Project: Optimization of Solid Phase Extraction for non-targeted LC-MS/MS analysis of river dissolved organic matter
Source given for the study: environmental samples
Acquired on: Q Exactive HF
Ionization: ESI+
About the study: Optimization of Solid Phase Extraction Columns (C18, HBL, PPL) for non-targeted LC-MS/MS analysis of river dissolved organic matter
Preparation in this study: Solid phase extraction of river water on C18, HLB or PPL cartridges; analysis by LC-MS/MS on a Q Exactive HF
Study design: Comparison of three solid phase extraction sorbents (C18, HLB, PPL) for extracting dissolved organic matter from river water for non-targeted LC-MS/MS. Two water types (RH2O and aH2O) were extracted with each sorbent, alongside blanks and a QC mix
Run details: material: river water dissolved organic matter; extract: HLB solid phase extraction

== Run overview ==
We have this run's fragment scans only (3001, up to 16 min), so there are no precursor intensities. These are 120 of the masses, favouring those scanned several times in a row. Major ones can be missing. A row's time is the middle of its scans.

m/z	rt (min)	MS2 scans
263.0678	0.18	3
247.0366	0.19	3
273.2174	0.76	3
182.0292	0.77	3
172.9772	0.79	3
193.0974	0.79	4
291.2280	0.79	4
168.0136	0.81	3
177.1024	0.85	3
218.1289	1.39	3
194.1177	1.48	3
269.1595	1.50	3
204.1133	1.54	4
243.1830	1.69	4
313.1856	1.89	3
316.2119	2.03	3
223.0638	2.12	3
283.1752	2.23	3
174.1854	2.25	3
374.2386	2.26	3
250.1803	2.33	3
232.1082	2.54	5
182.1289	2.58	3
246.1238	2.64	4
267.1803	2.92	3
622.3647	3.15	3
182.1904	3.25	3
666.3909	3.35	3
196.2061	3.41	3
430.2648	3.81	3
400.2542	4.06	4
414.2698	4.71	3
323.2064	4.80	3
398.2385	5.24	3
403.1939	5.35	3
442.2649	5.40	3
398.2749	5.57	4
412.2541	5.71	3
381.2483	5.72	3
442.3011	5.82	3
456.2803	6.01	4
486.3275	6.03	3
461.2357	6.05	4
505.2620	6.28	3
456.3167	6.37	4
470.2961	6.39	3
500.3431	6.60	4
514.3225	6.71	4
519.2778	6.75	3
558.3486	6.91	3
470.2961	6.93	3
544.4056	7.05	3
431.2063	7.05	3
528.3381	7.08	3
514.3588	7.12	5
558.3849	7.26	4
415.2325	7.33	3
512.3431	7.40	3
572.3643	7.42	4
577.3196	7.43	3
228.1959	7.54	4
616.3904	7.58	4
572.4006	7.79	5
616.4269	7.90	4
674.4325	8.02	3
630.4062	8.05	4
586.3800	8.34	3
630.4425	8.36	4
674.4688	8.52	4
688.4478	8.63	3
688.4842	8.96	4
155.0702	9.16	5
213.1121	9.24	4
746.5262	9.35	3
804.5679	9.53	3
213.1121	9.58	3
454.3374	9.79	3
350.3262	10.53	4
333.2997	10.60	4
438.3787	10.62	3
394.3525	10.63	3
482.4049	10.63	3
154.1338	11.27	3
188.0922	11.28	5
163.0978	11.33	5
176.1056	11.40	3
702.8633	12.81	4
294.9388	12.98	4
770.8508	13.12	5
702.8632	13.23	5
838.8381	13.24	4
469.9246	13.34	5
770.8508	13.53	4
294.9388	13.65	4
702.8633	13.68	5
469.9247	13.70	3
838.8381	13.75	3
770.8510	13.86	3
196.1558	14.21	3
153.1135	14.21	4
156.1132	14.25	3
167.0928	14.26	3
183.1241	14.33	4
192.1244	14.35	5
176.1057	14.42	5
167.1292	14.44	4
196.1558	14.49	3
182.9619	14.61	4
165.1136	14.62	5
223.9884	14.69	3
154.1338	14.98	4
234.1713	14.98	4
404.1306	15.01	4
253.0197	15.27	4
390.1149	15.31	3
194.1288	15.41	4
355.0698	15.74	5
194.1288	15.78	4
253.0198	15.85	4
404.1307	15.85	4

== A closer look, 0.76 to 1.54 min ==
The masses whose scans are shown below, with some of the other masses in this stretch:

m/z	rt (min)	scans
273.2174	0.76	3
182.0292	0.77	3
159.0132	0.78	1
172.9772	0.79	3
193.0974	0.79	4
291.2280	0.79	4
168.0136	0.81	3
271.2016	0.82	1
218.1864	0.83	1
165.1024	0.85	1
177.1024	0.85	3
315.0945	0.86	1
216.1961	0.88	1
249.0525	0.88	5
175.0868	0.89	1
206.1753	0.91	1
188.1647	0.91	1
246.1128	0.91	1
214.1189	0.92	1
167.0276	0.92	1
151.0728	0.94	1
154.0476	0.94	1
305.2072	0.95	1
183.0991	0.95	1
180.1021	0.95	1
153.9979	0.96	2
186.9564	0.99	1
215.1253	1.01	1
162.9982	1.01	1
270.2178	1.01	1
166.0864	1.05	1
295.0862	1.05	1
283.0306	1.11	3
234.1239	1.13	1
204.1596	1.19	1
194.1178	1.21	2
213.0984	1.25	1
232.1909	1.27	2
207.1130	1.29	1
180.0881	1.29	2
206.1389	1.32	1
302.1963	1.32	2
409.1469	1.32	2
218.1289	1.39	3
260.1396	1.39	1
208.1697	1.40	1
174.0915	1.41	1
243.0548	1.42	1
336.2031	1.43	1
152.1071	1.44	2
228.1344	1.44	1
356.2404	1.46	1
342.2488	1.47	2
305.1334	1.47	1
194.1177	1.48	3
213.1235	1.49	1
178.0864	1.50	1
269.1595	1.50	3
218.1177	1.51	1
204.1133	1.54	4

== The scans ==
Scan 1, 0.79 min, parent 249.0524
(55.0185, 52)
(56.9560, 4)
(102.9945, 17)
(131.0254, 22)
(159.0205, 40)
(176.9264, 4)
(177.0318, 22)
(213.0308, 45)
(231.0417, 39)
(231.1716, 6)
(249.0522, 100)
Ion formula probably C9H14O6P+. Estimated probability 0.79.
Annotated peaks: 55.0185 = C3H3O+ (C6H11O5P lost) | 159.0205 = C6H8O3P+ (C3H6O3 lost) | 177.0318 = C6H10O4P+ (C3H4O2 lost) | 213.0308 = C9H10O4P+ (2 H2O lost) | 231.0417 = C9H12O5P+ (H2O lost) | 249.0522 = precursor

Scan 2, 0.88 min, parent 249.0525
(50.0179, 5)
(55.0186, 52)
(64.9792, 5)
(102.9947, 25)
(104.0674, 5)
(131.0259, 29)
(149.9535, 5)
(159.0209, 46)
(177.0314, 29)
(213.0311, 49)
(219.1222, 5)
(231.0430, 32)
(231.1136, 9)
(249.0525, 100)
Ion formula probably C9H14O6P+. Estimated probability 0.79.
Annotated peaks: 55.0186 = C3H3O+ (C6H11O5P lost) | 159.0209 = C6H8O3P+ (C3H6O3 lost) | 177.0314 = C6H10O4P+ (C3H4O2 lost) | 213.0311 = C9H10O4P+ (2 H2O lost) | 231.0430 = C9H12O5P+ (H2O lost) | 249.0525 = precursor

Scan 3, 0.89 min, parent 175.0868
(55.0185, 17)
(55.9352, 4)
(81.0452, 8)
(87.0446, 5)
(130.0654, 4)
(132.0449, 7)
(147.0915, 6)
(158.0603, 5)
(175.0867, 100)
Likely formula C10H10N2O ([M+H]+, ion C10H11N2O+). Estimated probability 0.74.
Annotated peaks: 55.0185 = C3H3O+ (C7H8N2 lost) | 81.0452 = C4H5N2+ (C6H6O lost) | 130.0654 = C9H8N+ (CH3NO lost) | 132.0449 = C8H6NO+ (C2H5N lost) | 147.0915 = C9H11N2+ (CO lost) | 158.0603 = C10H8NO+ (NH3 lost) | 175.0867 = precursor

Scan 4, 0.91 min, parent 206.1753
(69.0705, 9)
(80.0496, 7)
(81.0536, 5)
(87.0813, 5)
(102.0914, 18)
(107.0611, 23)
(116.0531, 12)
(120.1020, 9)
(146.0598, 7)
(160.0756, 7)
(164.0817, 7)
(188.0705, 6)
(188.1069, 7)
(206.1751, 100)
Ion formula C10H24NO3+; adduct and structure open. A better scan would help confirm this.

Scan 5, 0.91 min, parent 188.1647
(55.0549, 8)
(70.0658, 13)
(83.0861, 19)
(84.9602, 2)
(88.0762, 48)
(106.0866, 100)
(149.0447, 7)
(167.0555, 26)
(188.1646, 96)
Likely formula C10H21NO2 ([M+H]+, ion C10H22NO2+). Estimated probability 0.98.
Ranked candidates for C10H21NO2 [M+H]+: Cyclohexyldiethanolamine, OCCN(CCO)C1CCCCC1 (39%) | not listed (61%)
Annotated peaks: 55.0549 = C4H7+ (C6H15NO2 lost) | 70.0658 = C4H8N+ (C6H14O2 lost) | 83.0861 = C6H11+ (C4H11NO2 lost) | 88.0762 = C4H10NO+ (C6H12O lost) | 106.0866 = C4H12NO2+ (C6H10 lost) | 188.1646 = precursor

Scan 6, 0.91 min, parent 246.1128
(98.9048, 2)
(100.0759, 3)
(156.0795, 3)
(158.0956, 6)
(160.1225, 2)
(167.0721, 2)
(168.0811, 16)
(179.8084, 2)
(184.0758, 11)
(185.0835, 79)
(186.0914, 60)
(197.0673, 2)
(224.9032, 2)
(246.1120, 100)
Ion formula C14H16NO3+; adduct and structure open. Estimated probability 0.99.
Annotated peaks: 168.0811 = C12H10N+ (C2H6O3 lost) | 184.0758 = C12H10NO+ (C2H6O2 lost) | 185.0835 = C12H11NO+• | 186.0914 = C12H12NO+ (C2H4O2 lost) | 246.1120 = precursor

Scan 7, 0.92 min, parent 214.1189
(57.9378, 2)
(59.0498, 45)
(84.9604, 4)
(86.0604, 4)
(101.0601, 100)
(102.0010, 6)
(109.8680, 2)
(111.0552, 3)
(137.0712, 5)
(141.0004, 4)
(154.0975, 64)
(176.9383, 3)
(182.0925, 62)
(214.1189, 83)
Likely formula C9H15N3O3 ([M+H]+, ion C9H16N3O3+). Estimated probability 0.97.
Annotated peaks: 59.0498 = C3H7O+ (C6H9N3O2 lost) | 86.0604 = C4H8NO+ (C5H8N2O2 lost) | 101.0601 = C5H9O2+ (C4H7N3O lost) | 137.0712 = C7H9N2O+ (C2H7NO2 lost) | 154.0975 = C7H12N3O+ (C2H4O2 lost) | 182.0925 = C8H12N3O2+ (CH4O lost) | 214.1189 = precursor

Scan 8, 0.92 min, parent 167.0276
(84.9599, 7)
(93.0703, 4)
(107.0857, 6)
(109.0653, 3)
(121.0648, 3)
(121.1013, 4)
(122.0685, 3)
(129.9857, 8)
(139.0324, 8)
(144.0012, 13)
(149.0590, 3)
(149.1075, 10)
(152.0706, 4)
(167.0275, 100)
Losses from the precursor: CO to 139.0324.

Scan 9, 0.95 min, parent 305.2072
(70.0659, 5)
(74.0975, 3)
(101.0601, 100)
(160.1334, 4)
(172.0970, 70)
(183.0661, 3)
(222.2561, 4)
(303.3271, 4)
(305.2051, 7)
Ion formula probably C14H29N2O5+. Estimated probability 0.56.
Annotated peaks: 70.0659 = C4H8N+ | 101.0601 = C5H9O2+ | 160.1334 = C8H18NO2+ (C6H11NO3 lost) | 172.0970 = C8H14NO3+ (C6H15NO2 lost) | 305.2051 = precursor

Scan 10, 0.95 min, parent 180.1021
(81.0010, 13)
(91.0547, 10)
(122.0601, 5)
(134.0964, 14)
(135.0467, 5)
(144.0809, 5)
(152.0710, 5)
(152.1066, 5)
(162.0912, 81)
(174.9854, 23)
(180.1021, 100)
Likely formula C10H13NO2 ([M+H]+, ion C10H14NO2+). Estimated probability 0.79.
Ranked candidates for C10H13NO2 [M+H]+: fusaric acid, CCCCc1ccc(C(=O)O)nc1 (7%) | CC(O)=C1CC(=O)C2=C1CCCN2 (6%) | not listed (87%)
Annotated peaks: 91.0547 = C7H7+ (C3H7NO2 lost) | 122.0601 = C7H8NO+ (C3H6O lost) | 134.0964 = C9H12N+ (CH2O2 lost) | 144.0809 = C10H10N+ (2 H2O lost) | 152.0710 = C8H10NO2+ (C2H4 lost) | 152.1066 = C9H14NO+ (CO lost) | 162.0912 = C10H12NO+ (H2O lost) | 180.1021 = precursor

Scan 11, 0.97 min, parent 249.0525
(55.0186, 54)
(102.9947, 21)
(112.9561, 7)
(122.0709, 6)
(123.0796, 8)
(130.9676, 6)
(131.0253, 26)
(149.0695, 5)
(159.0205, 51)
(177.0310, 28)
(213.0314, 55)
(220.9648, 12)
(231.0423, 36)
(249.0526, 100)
Ion formula probably C9H14O6P+. Estimated probability 0.79.
Annotated peaks: 55.0186 = C3H3O+ (C6H11O5P lost) | 159.0205 = C6H8O3P+ (C3H6O3 lost) | 177.0310 = C6H10O4P+ (C3H4O2 lost) | 213.0314 = C9H10O4P+ (2 H2O lost) | 231.0423 = C9H12O5P+ (H2O lost) | 249.0526 = precursor

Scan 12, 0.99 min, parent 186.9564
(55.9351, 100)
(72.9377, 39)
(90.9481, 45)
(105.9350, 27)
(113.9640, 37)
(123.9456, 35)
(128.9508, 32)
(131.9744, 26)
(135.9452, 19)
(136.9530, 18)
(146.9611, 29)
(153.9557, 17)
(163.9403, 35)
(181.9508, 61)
Reads as inorganic or metal-containing ion. Estimated probability 0.80.

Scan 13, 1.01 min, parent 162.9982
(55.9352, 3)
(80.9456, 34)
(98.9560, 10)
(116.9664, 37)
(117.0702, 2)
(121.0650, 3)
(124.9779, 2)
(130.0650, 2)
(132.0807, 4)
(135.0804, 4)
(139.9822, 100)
Reads as inorganic or metal-containing ion. Estimated probability 0.80.

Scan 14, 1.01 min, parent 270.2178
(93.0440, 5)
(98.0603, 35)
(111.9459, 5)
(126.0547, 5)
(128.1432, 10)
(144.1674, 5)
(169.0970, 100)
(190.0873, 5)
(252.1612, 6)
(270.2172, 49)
[M+H]+ of C14H27N3O2: pramiracetam, CC(C)N(CCNC(=O)CN1CCCC1=O)C(C)C. Estimated probability 0.97.
Ranked candidates for C14H27N3O2 [M+H]+: pramiracetam, CC(C)N(CCNC(=O)CN1CCCC1=O)C(C)C (97%) | not listed (3%)
Annotated peaks: 93.0440 = C5H5N2+ | 98.0603 = C5H8NO+ (C9H20N2O lost) | 126.0547 = C6H8NO2+ (C8H20N2 lost) | 128.1432 = C8H18N+ (C6H10N2O2 lost) | 169.0970 = C8H13N2O2+ (C6H15N lost) | 270.2172 = precursor

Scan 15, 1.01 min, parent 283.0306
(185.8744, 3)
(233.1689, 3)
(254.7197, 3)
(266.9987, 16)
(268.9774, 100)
Reads as inorganic or metal-containing ion. Estimated probability 0.65.

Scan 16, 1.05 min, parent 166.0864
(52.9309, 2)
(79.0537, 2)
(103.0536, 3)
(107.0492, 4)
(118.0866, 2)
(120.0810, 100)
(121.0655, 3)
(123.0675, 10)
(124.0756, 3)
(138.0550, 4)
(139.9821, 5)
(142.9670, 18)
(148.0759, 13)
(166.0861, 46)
Likely Phenylalanine, NC(Cc1ccccc1)C(=O)O (C9H11NO2, [M+H]+). Estimated probability 0.73.
Ranked candidates for C9H11NO2 [M+H]+: Phenylalanine, NC(Cc1ccccc1)C(=O)O (73%) | not listed (27%)
Annotated peaks: 120.0810 = C8H10N+ phenylalanine immonium | 148.0759 = C9H10NO+ (H2O lost) | 166.0861 = precursor

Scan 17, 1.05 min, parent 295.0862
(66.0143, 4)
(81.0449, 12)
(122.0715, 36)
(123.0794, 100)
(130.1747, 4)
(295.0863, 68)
Likely formula C12H14N4O3S ([M+H]+, ion C12H15N4O3S+). Estimated probability 0.73.
Ranked candidates for C12H14N4O3S [M+H]+: Cc1ncc(Cn2c(C)c(CC(=O)O)sc2=O)c(N)n1 (in silico) (14%) | Cc1ncc(C[n+]2csc(C(O)C(=O)[O-])c2C)c(N)n1 (in silico) (3%) | not listed (83%)
Annotated peaks: 81.0449 = C4H5N2+ | 122.0715 = C6H8N3+ (C6H7NO3S lost) | 123.0794 = C6H9N3+• | 295.0863 = precursor

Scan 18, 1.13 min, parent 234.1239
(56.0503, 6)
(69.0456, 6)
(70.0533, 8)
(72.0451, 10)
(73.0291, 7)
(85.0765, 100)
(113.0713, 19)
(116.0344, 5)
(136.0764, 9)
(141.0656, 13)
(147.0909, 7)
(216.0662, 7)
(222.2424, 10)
Likely formula C12H15N3O2 ([M+H]+, ion C12H16N3O2+). Estimated probability 0.85. Likely class: Carboxylic acids and derivatives.
Ranked candidates for C12H15N3O2 [M+H]+: 2-(2-oxopiperazin-1-yl)-N-phenylacetamide, O=C(CN1CCNCC1=O)Nc1ccccc1 (12%) | not listed (88%)
Annotated peaks: 56.0503 = C3H6N+ (C9H10N2O2 lost) | 69.0456 = C3H5N2+ (C9H11NO2 lost) | 72.0451 = C3H6NO+ (C9H10N2O lost) | 73.0291 = C3H5O2+ (C9H11N3 lost) | 85.0765 = C4H9N2+ (C8H7NO2 lost) | 113.0713 = C5H9N2O+ (C7H7NO lost) | 136.0764 = C8H10NO+ (C4H6N2O lost) | 141.0656 = C6H9N2O2+ (C6H7N lost)

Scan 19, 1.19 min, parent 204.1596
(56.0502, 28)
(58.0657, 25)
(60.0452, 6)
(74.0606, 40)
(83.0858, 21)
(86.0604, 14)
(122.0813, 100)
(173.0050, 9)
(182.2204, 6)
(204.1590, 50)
Likely formula C10H21NO3 ([M+H]+, ion C10H22NO3+). Estimated probability 0.90. Likely class: Organonitrogen compounds.
Ranked candidates for C10H21NO3 [M+H]+: 2-(cyclohexylamino)-2-(hydroxymethyl)propane-1,3-diol, OCC(CO)(CO)NC1CCCCC1 (22%) | N,N-bis(2-hydroxyethyl)cyclohexanamine oxide, [O-][N+](CCO)(CCO)C1CCCCC1 (in silico) (6%) | not listed (72%)
Annotated peaks: 56.0502 = C3H6N+ (C7H16O3 lost) | 58.0657 = C3H8N+ (C7H14O3 lost) | 60.0452 = C2H6NO+ (C8H16O2 lost) | 74.0606 = C3H8NO+ (C7H14O2 lost) | 83.0858 = C6H11+ (C4H11NO3 lost) | 86.0604 = C4H8NO+ (C6H14O2 lost) | 122.0813 = C4H12NO3+ (C6H10 lost) | 204.1590 = precursor

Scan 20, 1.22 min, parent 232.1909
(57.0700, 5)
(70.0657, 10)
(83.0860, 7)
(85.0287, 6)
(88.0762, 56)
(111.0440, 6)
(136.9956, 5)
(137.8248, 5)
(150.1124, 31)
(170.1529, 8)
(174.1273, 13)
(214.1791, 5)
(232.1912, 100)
Likely formula C12H25NO3 ([M+H]+, ion C12H26NO3+). Estimated probability 0.92. Likely class: Organonitrogen compounds.
Ranked candidates for C12H25NO3 [M+H]+: 2-[cyclohexyl-[2-(2-hydroxyethoxy)ethyl]amino]ethanol, OCCOCCN(CCO)C1CCCCC1 (48%) | not listed (52%)
Annotated peaks: 57.0700 = C4H9+ (C8H17NO3 lost) | 70.0657 = C4H8N+ (C8H18O3 lost) | 83.0860 = C6H11+ (C6H15NO3 lost) | 85.0287 = C4H5O2+ | 88.0762 = C4H10NO+ (C8H16O2 lost) | 111.0440 = C6H7O2+ | 150.1124 = C6H16NO3+ (C6H10 lost) | 232.1912 = precursor

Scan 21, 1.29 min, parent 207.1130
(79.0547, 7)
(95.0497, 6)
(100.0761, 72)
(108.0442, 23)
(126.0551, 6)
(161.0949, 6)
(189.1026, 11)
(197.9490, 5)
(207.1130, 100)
Likely formula C11H14N2O2 ([M+H]+, ion C11H15N2O2+). Estimated probability 0.82.
Annotated peaks: 79.0547 = C6H7+ (C5H8N2O2 lost) | 95.0497 = C6H7O+ (C5H8N2O lost) | 100.0761 = C5H10NO+ (C6H5NO lost) | 108.0442 = C6H6NO+ (C5H9NO lost) | 126.0551 = C6H8NO2+ (C5H7N lost) | 189.1026 = C11H13N2O+ (H2O lost) | 207.1130 = precursor

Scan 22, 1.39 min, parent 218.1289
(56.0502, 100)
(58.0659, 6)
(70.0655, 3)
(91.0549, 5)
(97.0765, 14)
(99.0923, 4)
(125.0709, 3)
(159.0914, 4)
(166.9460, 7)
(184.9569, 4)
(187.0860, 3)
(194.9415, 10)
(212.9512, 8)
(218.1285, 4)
Likely Noramidopyrine, CNc1c(C)n(C)n(-c2ccccc2)c1=O (C12H15N3O, [M+H]+). Estimated probability 0.90. Likely class: Azoles.
Ranked candidates for C12H15N3O [M+H]+: Noramidopyrine, CNc1c(C)n(C)n(-c2ccccc2)c1=O (90%) | not listed (10%)
Annotated peaks: 56.0502 = C3H6N+ (C9H10N2O lost) | 58.0659 = C3H8N+ (C9H8N2O lost) | 91.0549 = C7H7+ (C5H9N3O lost) | 97.0765 = C5H9N2+ (C7H7NO lost) | 99.0923 = C5H11N2+ (C7H5NO lost) | 218.1285 = precursor

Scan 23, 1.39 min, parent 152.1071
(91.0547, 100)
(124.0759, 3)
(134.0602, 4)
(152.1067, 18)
Ion formula C9H14NO+; adduct and structure open. Estimated probability 1.00. Likely class: Benzene and substituted derivatives.
Annotated peaks: 91.0547 = C7H7+ (C2H7NO lost) | 152.1067 = precursor

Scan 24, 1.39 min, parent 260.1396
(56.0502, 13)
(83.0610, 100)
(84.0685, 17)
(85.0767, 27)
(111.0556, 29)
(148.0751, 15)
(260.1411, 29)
Ion formula probably C14H18N3O2+. Estimated probability 0.80.
Annotated peaks: 56.0502 = C3H6N+ | 83.0610 = C4H7N2+ (C10H11NO2 lost) | 85.0767 = C4H9N2+ (C10H9NO2 lost) | 111.0556 = C5H7N2O+ (C9H11NO lost) | 148.0751 = C9H10NO+ (C5H8N2O lost) | 260.1411 = precursor

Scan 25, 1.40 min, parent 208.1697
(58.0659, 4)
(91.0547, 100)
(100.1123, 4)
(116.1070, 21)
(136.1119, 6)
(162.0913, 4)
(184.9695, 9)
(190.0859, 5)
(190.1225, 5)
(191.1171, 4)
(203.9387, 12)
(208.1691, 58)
Ion formula C13H22NO+; adduct and structure open. Estimated probability 1.00. Likely class: Benzene and substituted derivatives.
Ranked candidates for C13H22NO [M]+: C[N+](C)(CCCCO)Cc1ccccc1 (in silico) (14%) | CCC(O)C[N+](C)(C)Cc1ccccc1 (in silico) (8%) | not listed (78%)
Annotated peaks: 91.0547 = C7H7+ (C6H15NO lost) | 100.1123 = C6H14N+ (C7H8O lost) | 116.1070 = C6H14NO+ (C7H8 lost) | 136.1119 = C9H14N+ (C4H8O lost) | 208.1691 = precursor

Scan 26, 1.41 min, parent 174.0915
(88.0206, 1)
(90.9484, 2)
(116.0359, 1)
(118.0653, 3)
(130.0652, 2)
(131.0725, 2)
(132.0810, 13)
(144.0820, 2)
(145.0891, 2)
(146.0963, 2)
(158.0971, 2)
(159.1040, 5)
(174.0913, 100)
Ion formula C11H12NO+; adduct and structure open. Estimated probability 1.00.
Annotated peaks: 118.0653 = C8H8N+ (C3H4O lost) | 130.0652 = C9H8N+ (C2H4O lost) | 131.0725 = C9H9N+• | 132.0810 = C9H10N+ (C2H2O lost) | 145.0891 = C10H11N+• | 146.0963 = C10H12N+ (CO lost) | 174.0913 = precursor

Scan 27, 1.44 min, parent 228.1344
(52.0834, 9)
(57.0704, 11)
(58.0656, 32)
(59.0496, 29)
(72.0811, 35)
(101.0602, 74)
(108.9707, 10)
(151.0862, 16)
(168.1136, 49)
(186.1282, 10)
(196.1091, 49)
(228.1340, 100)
Losses from the precursor: CH4O to 196.1091, C2H4O2 to 168.1136. Fragments with one fitting formula: 168.1136 C8H14N3O+, 101.0602 C5H9O2+, 72.0811 C4H10N+, 59.0496 C3H7O+, 58.0656 C3H8N+, 57.0704 C4H9+.

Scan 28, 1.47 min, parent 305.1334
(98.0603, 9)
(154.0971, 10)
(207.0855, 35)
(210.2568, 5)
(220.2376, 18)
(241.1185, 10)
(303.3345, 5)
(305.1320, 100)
Losses from the precursor: CH2O2 + H2O to 241.1185. Fragments with one fitting formula: 98.0603 C5H8NO+.

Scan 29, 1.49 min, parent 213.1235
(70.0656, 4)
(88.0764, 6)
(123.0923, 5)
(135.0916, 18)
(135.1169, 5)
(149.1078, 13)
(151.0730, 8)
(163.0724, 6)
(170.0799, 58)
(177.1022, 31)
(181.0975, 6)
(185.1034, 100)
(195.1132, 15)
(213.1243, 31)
Likely formula C10H16N2O3 ([M+H]+, ion C10H17N2O3+).

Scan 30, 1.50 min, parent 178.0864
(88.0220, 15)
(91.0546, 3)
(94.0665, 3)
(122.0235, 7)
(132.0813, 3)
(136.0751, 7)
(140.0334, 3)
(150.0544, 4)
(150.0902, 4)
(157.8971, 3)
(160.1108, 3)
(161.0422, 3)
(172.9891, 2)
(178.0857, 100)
Losses from the precursor: C2H4 to 150.0544, C2H2O to 136.0751, CH2O2 to 132.0813, C4H8 to 122.0235. Fragments with one fitting formula: 132.0813 C9H10N+, 122.0235 C6H4NO2+, 91.0546 C7H7+.

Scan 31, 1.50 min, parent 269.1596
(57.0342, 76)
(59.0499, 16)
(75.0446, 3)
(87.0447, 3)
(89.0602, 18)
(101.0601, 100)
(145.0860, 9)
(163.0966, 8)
Likely formula C11H24O7 ([M+H]+, ion C11H25O7+). Estimated probability 1.00.
Ranked candidates for C11H24O7 [M+H]+: 1,3-bis[2-(2-hydroxyethoxy)ethoxy]propan-2-ol, OCCOCCOCC(O)COCCOCCO (21%) | 2-[2-[2,3-bis(2-hydroxyethoxy)propoxy]ethoxy]ethanol, OCCOCCOCC(COCCO)OCCO (9%) | 2-[2-[1,3-bis(2-hydroxyethoxy)propan-2-yloxy]ethoxy]ethanol, OCCOCCOC(COCCO)COCCO (7%) | OCCOCCOCC(CO)OCCOCCO (in silico) (3%) | not listed (60%)
Annotated peaks: 57.0342 = C3H5O+ | 59.0499 = C3H7O+ | 89.0602 = C4H9O2+ (C7H16O5 lost) | 101.0601 = C5H9O2+ | 145.0860 = C7H13O3+ | 163.0966 = C7H15O4+ (C4H10O3 lost)

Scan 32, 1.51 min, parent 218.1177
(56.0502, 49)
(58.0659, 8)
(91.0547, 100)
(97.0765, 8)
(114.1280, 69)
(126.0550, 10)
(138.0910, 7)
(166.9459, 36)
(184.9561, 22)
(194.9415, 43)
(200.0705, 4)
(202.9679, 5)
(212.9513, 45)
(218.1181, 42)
Fragments with one fitting formula: 126.0550 C6H8NO2+, 97.0765 C5H9N2+, 91.0547 C7H7+.

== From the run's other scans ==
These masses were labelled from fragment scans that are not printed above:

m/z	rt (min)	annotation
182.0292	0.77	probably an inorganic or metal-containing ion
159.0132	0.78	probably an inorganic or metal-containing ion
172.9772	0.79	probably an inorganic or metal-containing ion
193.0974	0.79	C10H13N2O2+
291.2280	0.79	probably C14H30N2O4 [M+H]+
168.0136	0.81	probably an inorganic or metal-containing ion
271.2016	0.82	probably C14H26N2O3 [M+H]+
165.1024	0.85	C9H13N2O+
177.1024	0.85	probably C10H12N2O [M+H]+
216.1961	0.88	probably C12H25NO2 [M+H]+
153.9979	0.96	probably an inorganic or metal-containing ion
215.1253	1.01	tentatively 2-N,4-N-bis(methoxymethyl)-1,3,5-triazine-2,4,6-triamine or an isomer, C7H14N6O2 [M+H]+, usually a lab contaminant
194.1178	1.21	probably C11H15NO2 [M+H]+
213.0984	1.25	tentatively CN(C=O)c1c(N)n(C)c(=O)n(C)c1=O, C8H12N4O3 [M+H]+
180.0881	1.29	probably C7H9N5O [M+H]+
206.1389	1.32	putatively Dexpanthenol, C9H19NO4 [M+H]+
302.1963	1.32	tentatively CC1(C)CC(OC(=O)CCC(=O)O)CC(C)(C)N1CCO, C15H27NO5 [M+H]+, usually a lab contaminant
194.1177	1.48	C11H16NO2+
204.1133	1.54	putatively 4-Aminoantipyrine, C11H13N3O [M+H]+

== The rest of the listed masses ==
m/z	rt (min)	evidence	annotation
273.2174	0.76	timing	probably [M+H-H2O]+ of the molecule that gives 291.2280 (C14H30N2O4)
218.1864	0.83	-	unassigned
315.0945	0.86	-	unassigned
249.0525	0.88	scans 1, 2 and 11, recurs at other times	tentatively C9H14O6P+ (perhaps background, or a peak's tail)
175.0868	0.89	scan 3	probably C10H10N2O [M+H]+
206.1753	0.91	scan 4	probably C10H24NO3+
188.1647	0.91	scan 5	probably C10H21NO2 [M+H]+
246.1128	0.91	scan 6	C14H16NO3+
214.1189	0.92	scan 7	probably C9H15N3O3 [M+H]+
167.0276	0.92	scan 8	unassigned
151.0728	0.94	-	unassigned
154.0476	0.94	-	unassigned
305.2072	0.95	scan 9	tentatively C14H29N2O5+
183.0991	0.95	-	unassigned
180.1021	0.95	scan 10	probably C10H13NO2 [M+H]+
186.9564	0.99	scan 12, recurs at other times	probably an inorganic or metal-containing ion (perhaps background, or a peak's tail)
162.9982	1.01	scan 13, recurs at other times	probably an inorganic or metal-containing ion (perhaps background, or a peak's tail)
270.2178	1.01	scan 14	pramiracetam, C14H27N3O2 [M+H]+
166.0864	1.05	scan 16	likely Phenylalanine, C9H11NO2 [M+H]+
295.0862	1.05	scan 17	probably C12H14N4O3S [M+H]+
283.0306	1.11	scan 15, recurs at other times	probably an inorganic or metal-containing ion (perhaps background, or a peak's tail)
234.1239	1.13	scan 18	probably C12H15N3O2 [M+H]+
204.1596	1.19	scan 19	probably C10H21NO3 [M+H]+
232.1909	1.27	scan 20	probably C12H25NO3 [M+H]+
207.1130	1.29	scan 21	probably C11H14N2O2 [M+H]+
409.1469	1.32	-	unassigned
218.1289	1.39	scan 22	likely Noramidopyrine, C12H15N3O [M+H]+
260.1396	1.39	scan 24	tentatively C14H18N3O2+
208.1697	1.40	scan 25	C13H22NO+
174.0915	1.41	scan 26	C11H12NO+
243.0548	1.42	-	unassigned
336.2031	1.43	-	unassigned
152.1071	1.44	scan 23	C9H14NO+
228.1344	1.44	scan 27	unassigned
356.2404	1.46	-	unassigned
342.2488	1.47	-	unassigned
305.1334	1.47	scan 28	unassigned
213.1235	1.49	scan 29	probably C10H16N2O3 [M+H]+
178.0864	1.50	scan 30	unassigned
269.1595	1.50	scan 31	probably C11H24O7 [M+H]+, in a PEG-type series, so probably a contaminant
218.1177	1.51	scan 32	unassigned

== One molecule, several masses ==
- At 0.79 min, 2 masses probably come from one molecule, C14H30N2O4: 291.2280 [M+H]+ and 273.2174 [M+H-H2O]+.